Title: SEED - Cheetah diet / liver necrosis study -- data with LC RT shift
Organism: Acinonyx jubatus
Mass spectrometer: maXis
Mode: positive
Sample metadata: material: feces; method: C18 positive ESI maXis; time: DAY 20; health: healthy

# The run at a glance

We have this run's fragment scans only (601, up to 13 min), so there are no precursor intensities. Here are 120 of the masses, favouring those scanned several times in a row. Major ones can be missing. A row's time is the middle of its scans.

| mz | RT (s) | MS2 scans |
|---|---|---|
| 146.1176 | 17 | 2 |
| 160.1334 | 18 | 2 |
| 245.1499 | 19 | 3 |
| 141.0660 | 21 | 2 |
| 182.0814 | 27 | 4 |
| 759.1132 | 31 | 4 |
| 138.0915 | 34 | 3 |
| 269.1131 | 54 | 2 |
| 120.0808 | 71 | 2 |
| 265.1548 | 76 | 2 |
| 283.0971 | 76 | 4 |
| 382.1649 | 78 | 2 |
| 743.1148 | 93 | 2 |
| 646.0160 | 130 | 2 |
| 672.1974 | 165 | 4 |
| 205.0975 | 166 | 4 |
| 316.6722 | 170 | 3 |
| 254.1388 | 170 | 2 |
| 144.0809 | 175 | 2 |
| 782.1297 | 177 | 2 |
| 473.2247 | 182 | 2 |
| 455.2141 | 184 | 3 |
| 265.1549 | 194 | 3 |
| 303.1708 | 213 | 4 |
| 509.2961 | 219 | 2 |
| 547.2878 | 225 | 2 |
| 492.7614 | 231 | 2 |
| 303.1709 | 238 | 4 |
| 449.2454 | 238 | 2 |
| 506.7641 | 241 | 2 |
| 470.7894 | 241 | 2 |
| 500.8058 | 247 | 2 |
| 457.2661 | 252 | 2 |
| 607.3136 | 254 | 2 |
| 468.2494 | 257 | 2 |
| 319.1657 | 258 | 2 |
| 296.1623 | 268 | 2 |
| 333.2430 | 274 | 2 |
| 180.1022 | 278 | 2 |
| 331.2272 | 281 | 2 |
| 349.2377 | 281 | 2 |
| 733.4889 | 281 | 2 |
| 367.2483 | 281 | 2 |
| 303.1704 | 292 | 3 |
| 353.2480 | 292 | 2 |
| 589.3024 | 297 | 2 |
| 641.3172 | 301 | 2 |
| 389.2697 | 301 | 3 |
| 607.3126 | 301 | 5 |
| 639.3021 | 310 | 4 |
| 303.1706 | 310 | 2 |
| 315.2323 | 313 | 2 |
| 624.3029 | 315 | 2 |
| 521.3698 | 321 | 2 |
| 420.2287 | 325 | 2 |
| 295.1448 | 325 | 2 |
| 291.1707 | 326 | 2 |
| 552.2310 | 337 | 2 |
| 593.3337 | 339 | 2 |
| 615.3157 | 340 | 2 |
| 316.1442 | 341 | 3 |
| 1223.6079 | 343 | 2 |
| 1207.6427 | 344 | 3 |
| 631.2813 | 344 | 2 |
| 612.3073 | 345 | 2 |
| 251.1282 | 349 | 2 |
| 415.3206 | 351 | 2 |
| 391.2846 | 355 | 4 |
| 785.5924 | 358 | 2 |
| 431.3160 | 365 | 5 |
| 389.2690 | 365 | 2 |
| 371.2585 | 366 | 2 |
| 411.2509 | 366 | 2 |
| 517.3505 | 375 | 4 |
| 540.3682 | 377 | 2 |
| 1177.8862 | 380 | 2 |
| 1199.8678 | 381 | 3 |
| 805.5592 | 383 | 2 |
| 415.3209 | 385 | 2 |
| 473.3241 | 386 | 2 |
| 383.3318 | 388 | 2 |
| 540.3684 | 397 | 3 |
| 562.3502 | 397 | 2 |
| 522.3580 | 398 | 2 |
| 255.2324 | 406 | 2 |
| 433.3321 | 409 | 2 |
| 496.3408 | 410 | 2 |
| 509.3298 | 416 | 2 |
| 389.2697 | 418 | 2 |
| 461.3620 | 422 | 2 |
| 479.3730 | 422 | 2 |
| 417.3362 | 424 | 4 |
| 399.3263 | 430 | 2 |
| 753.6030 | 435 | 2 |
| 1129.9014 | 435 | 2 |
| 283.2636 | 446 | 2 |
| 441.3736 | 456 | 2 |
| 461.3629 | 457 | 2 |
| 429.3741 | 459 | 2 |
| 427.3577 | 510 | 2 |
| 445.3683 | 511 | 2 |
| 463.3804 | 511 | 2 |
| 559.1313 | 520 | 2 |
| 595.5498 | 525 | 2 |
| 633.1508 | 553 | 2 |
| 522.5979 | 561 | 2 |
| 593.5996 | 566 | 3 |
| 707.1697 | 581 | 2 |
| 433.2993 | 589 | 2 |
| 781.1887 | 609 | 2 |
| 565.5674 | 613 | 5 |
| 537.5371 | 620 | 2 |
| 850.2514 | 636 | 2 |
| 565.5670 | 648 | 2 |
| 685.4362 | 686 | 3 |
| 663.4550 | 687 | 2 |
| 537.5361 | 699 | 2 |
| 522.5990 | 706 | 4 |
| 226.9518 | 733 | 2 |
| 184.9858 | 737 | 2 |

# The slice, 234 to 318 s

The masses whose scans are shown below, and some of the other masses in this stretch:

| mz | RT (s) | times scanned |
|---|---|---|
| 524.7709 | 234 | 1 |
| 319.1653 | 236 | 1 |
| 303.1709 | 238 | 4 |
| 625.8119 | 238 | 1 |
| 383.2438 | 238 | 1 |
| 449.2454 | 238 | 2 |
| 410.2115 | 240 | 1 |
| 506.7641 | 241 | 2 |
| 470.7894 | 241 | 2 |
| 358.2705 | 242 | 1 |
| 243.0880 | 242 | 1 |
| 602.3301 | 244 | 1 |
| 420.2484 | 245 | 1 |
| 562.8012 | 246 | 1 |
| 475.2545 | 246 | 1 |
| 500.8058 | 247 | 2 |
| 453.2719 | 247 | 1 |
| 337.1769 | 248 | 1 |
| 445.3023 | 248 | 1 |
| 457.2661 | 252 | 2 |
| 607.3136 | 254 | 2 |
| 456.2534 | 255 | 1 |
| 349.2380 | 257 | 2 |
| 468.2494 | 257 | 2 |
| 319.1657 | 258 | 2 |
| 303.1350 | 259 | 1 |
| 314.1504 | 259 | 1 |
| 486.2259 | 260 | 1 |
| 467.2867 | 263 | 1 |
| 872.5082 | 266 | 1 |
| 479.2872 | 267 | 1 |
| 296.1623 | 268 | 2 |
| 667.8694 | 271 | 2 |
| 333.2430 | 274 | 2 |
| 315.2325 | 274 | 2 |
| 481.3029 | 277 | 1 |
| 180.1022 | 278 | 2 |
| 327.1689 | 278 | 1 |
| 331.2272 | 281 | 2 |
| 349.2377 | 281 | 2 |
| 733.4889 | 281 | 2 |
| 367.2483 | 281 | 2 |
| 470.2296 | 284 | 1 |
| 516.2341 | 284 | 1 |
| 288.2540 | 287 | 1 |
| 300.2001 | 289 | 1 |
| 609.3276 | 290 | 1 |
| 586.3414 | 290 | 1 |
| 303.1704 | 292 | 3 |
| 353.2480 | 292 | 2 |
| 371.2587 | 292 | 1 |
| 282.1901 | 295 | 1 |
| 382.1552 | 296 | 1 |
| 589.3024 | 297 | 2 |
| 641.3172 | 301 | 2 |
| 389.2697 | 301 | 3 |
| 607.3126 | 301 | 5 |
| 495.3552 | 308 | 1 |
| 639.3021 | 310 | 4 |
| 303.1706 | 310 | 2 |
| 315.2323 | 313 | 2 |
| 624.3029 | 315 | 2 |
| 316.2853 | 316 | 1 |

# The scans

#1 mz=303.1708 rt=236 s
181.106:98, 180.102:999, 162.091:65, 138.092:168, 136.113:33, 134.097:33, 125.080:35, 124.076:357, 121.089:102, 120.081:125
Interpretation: Ion formula probably C17H23N2O3+.
Peaks: 180.102 C10H14NO2+ | 162.091 C10H12NO+ | 138.092 C8H12NO+ | 124.076 C7H10NO+ | 121.089 C8H11N+• | 120.081 C8H10N+

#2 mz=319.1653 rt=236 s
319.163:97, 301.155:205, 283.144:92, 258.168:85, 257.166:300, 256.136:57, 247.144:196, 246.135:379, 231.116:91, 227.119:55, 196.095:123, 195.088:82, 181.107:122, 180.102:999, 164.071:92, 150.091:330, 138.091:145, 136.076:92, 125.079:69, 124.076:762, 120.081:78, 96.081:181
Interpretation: Ion formula probably C17H23N2O4+.
Peaks: 319.163 C17H23N2O4+ precursor | 301.155 C17H21N2O3+ (loss of H2O) | 283.144 C17H19N2O2+ (loss of 2 H2O) | 257.166 C16H21N2O+ (loss of CH2O3) | 247.144 C14H19N2O2+ (loss of C3H4O2) | 180.102 C10H14NO2+ | 164.071 C9H10NO2+ | 150.091 C9H12NO+ | 138.091 C8H12NO+ | 136.076 C8H10NO+ | 124.076 C7H10NO+ | 120.081 C8H10N+ | 96.081 C6H10N+

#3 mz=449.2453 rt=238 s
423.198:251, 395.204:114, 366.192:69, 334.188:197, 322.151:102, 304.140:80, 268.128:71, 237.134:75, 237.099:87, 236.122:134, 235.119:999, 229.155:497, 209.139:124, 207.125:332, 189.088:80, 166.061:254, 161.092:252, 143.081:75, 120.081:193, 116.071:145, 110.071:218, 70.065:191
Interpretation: Likely magnesium adduct ion: MgC17H37N4O8+.

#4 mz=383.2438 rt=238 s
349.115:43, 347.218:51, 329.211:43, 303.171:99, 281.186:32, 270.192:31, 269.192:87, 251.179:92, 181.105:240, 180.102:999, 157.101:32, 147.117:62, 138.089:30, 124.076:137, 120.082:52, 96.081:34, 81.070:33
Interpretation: Small ions: 147.117 C11H15+, 124.076 C7H10NO+.

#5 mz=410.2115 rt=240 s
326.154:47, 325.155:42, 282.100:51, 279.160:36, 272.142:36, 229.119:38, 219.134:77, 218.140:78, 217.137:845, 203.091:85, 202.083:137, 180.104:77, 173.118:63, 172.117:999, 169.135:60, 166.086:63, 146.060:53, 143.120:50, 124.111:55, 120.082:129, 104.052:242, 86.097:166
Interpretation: Ion formula C20H32N3O4S+; adduct and structure open. Likely class: Polypeptides.
Peaks: 326.154 C15H24N3O3S+ (loss of C5H8O) | 219.134 C9H19N2O4+ | 217.137 C10H21N2OS+ | 202.083 C7H12N3O4+ | 166.086 C9H12NO2+ | 146.060 C9H8NO+ | 124.111 C8H14N+ | 120.082 C8H10N+ | 104.052 C4H10NS+ | 86.097 C5H12N+

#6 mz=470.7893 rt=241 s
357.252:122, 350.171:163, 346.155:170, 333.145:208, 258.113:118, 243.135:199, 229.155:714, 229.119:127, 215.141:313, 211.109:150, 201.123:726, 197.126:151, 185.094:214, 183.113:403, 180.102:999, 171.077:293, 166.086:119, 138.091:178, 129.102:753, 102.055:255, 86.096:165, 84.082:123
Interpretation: Small ions: 138.091 C8H12NO+, 129.102 C6H13N2O+, 102.055 C4H8NO2+.

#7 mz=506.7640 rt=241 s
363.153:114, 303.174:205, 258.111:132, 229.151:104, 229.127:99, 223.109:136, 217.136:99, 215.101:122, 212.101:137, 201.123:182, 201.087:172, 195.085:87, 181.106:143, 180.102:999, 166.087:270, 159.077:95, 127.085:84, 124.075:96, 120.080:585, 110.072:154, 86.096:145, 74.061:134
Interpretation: Small ions: 166.087 C9H12NO2+, 159.077 C6H11N2O3+, 86.096 C5H12N+.

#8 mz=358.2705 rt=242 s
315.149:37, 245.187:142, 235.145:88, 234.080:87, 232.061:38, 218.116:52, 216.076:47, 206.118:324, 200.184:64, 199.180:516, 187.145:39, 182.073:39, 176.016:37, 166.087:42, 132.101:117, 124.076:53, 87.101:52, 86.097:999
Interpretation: Ion formula probably C18H36N3O4+.
Peaks: 245.187 C12H25N2O3+ | 199.180 C11H23N2O+ | 124.076 C7H10NO+ | 86.097 C5H12N+

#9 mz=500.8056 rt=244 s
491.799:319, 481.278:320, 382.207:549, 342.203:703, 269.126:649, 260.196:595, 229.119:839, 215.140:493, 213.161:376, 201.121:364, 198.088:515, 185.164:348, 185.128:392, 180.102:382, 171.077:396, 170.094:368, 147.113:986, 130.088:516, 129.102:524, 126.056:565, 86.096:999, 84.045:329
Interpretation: Small ions: 171.077 C7H11N2O3+, 147.113 C6H15N2O2+, 129.102 C6H13N2O+, 86.096 C5H12N+, 84.045 C4H6NO+. Commonly read as 86.096 (leucine or isoleucine immonium), 84.045 (glutamate or glutamine fragment), though other structures fit.

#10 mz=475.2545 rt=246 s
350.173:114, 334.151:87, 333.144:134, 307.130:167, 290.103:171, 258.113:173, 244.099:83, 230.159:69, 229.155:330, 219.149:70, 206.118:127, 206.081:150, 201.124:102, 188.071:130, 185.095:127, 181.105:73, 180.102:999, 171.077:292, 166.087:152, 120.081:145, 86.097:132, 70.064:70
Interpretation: C22H36N4NaO6+; most likely C22H36N4O6 as [M+Na]+. No structure assigned. This ion alone may not settle the call.
Peaks: 333.144 C17H21N2O5+ | 307.130 C15H19N2O5+ | 290.103 C15H16NO5+ | 258.113 C15H16NO3+ | 229.155 C11H21N2O3+ | 219.149 C13H19N2O+ | 206.118 C12H16NO2+ | 206.081 C11H12NO3+ | 201.124 C9H17N2O3+ | 188.071 C11H10NO2+ | 180.102 C10H14NO2+ | 171.077 C7H11N2O3+ | 166.087 C9H12NO2+ | 120.081 C8H10N+ | 86.097 C5H12N+ | 70.064 C4H8N+

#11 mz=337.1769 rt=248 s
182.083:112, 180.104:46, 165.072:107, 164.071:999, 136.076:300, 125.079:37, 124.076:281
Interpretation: Ion formula probably C17H25N2O5+.
Peaks: 164.071 C9H10NO2+ | 136.076 C8H10NO+ | 124.076 C7H10NO+

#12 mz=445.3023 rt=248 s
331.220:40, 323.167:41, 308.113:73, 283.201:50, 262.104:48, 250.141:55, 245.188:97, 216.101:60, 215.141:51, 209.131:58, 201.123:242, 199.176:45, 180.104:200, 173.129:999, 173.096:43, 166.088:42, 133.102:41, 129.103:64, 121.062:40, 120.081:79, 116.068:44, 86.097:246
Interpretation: C21H41N4O6+; most likely C21H40N4O6 as [M+H]+. No structure assigned.
Peaks: 262.104 C9H16N3O6+ | 250.141 C9H20N3O5+ | 201.123 C9H17N2O3+ | 173.129 C8H17N2O2+ | 173.096 C12H13O+ | 133.102 C10H13+ | 129.103 C6H13N2O+ | 120.081 C8H10N+ | 86.097 C5H12N+

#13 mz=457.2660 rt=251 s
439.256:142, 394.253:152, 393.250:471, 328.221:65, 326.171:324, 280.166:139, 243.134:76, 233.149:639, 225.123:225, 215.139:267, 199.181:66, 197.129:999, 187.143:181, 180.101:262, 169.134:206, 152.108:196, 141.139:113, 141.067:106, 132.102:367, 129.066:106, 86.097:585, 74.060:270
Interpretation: C21H37N4O7+; most likely C21H36N4O7 as [M+H]+. No structure assigned.
Peaks: 439.256 C21H35N4O6+ (loss of H2O) | 393.250 C20H33N4O4+ (loss of CH2O2 + H2O) | 326.171 C15H24N3O5+ | 280.166 C14H22N3O3+ | 243.134 C11H19N2O4+ | 233.149 C10H21N2O4+ | 225.123 C11H17N2O3+ | 215.139 C10H19N2O3+ | 199.181 C11H23N2O+ | 197.129 C10H17N2O2+ | 180.101 C8H12N4O+• | 169.134 C9H17N2O+ | 141.139 C8H17N2+ | 132.102 C6H14NO2+ | 129.066 C5H9N2O2+ | 86.097 C5H12N+ | 74.060 C3H8NO+

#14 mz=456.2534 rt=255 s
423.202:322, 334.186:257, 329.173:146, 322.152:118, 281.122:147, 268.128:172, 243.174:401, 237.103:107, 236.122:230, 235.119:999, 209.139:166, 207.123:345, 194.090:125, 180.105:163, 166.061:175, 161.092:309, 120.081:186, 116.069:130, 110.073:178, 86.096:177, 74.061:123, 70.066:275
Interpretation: Small ions: 161.092 C6H13N2O3+, 120.081 C8H10N+, 86.096 C5H12N+, 70.066 C4H8N+. Commonly read as 120.081 (phenylalanine immonium), 86.096 (leucine or isoleucine immonium), 70.066 (proline immonium), though other structures fit.

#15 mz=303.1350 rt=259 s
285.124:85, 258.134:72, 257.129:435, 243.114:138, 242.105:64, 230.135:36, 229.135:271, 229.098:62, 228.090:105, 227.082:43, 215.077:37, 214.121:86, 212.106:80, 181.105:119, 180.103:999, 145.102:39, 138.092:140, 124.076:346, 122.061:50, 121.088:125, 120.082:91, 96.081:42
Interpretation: C16H19N2O4+; most likely C16H18N2O4 as [M+H]+. No structure assigned.
Peaks: 285.124 C16H17N2O3+ (loss of H2O) | 257.129 C15H17N2O2+ (loss of CH2O2) | 229.098 C13H13N2O2+ (loss of C3H6O2) | 228.090 C13H12N2O2+• | 227.082 C13H11N2O2+ (loss of C3H8O2) | 180.103 C10H14NO2+ | 138.092 C8H12NO+ | 124.076 C7H10NO+ | 122.061 C7H8NO+ | 96.081 C6H10N+

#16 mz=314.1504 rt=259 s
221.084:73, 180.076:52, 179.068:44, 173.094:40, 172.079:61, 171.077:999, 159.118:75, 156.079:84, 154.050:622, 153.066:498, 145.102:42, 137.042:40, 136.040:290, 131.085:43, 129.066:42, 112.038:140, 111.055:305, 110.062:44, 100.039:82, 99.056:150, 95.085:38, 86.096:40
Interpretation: Ion formula probably C17H20N3O3+.
Peaks: 171.077 C7H11N2O3+ | 159.118 C12H15+ | 154.050 C7H8NO3+ | 153.066 C7H9N2O2+ | 145.102 C11H13+ | 136.040 C7H6NO2+ | 131.085 C10H11+ | 129.066 C5H9N2O2+ | 111.055 C5H7N2O+ | 100.039 C4H6NO2+ | 99.056 C4H7N2O+ | 86.096 C5H12N+

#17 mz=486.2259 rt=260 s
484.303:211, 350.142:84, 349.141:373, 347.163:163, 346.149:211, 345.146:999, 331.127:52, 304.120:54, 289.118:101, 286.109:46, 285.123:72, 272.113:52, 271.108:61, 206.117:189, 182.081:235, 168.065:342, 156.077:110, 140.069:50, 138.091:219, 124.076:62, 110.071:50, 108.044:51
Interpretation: Small ions: 156.077 C6H10N3O2+, 138.091 C8H12NO+, 124.076 C7H10NO+, 108.044 C6H6NO+.

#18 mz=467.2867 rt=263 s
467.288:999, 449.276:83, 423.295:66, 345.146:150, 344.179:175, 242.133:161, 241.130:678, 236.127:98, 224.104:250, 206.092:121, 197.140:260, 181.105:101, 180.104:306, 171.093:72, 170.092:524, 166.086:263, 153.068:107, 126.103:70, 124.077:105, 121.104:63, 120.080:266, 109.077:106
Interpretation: Ion formula C23H39N4O6+; adduct and structure open. This scan alone may not settle the call.

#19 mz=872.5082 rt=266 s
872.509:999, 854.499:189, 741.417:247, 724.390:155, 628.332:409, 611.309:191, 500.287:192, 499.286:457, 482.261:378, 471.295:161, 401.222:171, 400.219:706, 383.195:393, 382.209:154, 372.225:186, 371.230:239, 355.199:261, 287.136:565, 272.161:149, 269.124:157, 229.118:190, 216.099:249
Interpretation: Neutral losses: H2O to 854.499.

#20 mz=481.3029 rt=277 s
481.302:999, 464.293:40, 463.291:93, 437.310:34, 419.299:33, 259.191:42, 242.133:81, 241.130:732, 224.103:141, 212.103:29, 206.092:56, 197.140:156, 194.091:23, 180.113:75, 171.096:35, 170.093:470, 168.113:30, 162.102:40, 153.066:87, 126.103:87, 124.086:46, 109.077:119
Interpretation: C24H41N4O6+; most likely C24H40N4O6 as [M+H]+. No structure assigned.
Structure candidates for C24H40N4O6 [M+H]+, most likely first: 0.25 Cn1cncc1CC(NC(=O)CCNC(=O)CCCCCCCCCCCCC(=O)O)C(=O)O (in silico) | 0.75 other
Peaks: 481.302 C24H41N4O6+ precursor | 463.291 C24H39N4O5+ (loss of H2O) | 241.130 C10H17N4O3+ | 224.103 C10H14N3O3+ | 212.103 C9H14N3O3+ | 206.092 C10H12N3O2+ | 197.140 C9H17N4O+ | 180.113 C9H14N3O+ | 170.093 C7H12N3O2+ | 168.113 C8H14N3O+ | 162.102 C9H12N3+ | 153.066 C7H9N2O2+ | 126.103 C6H12N3+ | 124.086 C6H10N3+ | 109.077 C6H9N2+

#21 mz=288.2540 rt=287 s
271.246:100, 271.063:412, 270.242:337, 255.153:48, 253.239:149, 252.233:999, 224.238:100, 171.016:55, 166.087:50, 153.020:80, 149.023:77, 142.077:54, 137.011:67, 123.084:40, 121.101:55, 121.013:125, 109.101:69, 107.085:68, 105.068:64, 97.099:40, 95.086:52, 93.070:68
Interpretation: C16H34NO3+; most likely C16H33NO3 as [M+H]+. No structure assigned.
Peaks: 270.242 C16H32NO2+ (loss of H2O) | 252.233 C16H30NO+ (loss of 2 H2O) | 224.238 C15H30N+ (loss of CH2O2 + H2O) | 121.101 C9H13+ | 109.101 C8H13+ | 107.085 C8H11+ | 95.086 C7H11+ | 93.070 C7H9+

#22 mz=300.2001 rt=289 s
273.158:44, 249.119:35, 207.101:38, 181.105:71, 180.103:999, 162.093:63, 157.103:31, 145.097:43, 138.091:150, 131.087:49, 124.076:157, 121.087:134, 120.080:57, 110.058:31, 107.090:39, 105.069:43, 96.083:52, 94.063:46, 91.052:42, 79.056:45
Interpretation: Small ions: 138.091 C8H12NO+, 124.076 C7H10NO+.

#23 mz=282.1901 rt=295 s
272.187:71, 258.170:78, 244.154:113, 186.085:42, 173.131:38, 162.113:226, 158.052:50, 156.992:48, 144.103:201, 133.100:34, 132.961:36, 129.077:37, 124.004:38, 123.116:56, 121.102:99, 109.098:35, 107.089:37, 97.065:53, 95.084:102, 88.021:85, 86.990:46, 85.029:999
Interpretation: Small ions: 162.113 C7H16NO3+, 97.065 C6H9O+.

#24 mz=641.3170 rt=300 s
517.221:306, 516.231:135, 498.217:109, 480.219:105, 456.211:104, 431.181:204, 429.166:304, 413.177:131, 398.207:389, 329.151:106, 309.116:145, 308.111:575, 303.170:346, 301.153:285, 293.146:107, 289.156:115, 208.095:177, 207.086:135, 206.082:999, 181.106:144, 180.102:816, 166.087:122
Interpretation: Small ions: 166.087 C9H12NO2+.

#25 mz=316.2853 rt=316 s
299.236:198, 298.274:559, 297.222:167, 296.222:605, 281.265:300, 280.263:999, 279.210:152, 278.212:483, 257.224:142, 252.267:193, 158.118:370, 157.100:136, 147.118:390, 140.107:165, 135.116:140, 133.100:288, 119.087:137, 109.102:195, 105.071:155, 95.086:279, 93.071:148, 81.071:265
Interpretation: Ion formula C18H38NO3+; adduct and structure open.

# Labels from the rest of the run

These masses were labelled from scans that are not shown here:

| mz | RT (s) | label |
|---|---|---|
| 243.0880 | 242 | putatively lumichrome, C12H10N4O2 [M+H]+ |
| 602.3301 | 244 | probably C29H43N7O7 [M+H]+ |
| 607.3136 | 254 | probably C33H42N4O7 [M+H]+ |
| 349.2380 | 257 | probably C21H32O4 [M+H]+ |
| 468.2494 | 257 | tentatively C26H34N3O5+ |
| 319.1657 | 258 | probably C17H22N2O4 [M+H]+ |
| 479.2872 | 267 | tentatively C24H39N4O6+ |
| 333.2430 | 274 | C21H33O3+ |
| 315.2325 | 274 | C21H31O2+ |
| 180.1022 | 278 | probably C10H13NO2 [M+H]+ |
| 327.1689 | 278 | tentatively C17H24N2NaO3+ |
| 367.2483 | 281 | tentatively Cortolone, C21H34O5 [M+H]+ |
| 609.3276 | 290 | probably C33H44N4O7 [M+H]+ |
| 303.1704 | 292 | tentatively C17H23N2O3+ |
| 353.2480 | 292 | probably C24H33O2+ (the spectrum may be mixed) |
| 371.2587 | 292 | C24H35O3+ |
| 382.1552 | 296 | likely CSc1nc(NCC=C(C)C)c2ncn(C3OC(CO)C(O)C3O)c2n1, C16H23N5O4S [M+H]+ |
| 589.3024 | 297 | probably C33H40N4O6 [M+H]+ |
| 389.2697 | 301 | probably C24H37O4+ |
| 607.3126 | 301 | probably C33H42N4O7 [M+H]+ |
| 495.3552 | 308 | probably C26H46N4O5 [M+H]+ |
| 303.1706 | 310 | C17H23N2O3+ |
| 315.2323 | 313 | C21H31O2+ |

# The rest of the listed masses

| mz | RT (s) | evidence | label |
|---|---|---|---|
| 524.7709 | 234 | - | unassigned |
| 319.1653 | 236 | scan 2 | tentatively C17H23N2O4+ |
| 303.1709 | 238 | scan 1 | tentatively C17H23N2O3+ |
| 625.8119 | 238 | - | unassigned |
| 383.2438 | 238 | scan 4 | unassigned |
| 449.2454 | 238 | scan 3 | probably a magnesium adduct ion |
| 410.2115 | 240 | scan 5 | C20H32N3O4S+ |
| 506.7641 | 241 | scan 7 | unassigned |
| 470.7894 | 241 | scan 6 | unassigned |
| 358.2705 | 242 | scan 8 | tentatively C18H36N3O4+ |
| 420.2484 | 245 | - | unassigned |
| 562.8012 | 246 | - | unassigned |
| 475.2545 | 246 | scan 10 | probably C22H36N4O6 [M+Na]+ |
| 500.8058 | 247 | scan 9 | unassigned |
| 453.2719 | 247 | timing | probably [M+H]+ of the molecule that gives 475.2545 (C22H36N4O6) |
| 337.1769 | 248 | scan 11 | tentatively C17H25N2O5+ |
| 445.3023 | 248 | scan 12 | probably C21H40N4O6 [M+H]+ |
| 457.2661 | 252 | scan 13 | probably C21H36N4O7 [M+H]+ |
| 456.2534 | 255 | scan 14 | unassigned |
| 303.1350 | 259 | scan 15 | probably C16H18N2O4 [M+H]+ |
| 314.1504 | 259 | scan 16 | tentatively C17H20N3O3+ |
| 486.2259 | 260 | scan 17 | unassigned |
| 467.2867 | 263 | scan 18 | probably C23H39N4O6+ |
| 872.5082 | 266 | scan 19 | unassigned |
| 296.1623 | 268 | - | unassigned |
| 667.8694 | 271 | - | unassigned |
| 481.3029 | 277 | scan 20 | probably C24H40N4O6 [M+H]+ |
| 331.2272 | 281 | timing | probably [M+H-2H2O]+ of the molecule that gives 367.2483 (tentatively Cortolone) |
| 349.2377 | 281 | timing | probably [M+H-H2O]+ of the molecule that gives 367.2483 (tentatively Cortolone) |
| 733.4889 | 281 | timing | probably [2M+H]+ of the molecule that gives 367.2483 (tentatively Cortolone) |
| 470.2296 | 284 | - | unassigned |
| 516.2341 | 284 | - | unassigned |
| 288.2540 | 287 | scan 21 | probably C16H33NO3 [M+H]+ |
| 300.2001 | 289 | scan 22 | unassigned |
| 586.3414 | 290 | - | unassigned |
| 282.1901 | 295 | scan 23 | unassigned |
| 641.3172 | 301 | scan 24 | unassigned |
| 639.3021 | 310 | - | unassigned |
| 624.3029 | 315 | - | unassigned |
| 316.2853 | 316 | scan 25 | probably C18H38NO3+ |

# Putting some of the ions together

- At 246 s, 2 masses probably come from one molecule, C22H36N4O6: 475.2545 [M+Na]+ and 453.2719 [M+H]+.
- At 281 s, 4 masses probably come from one molecule, tentatively Cortolone (C21H34O5): 367.2483 [M+H]+, 349.2377 [M+H-H2O]+, 331.2272 [M+H-2H2O]+ and 733.4889 [2M+H]+.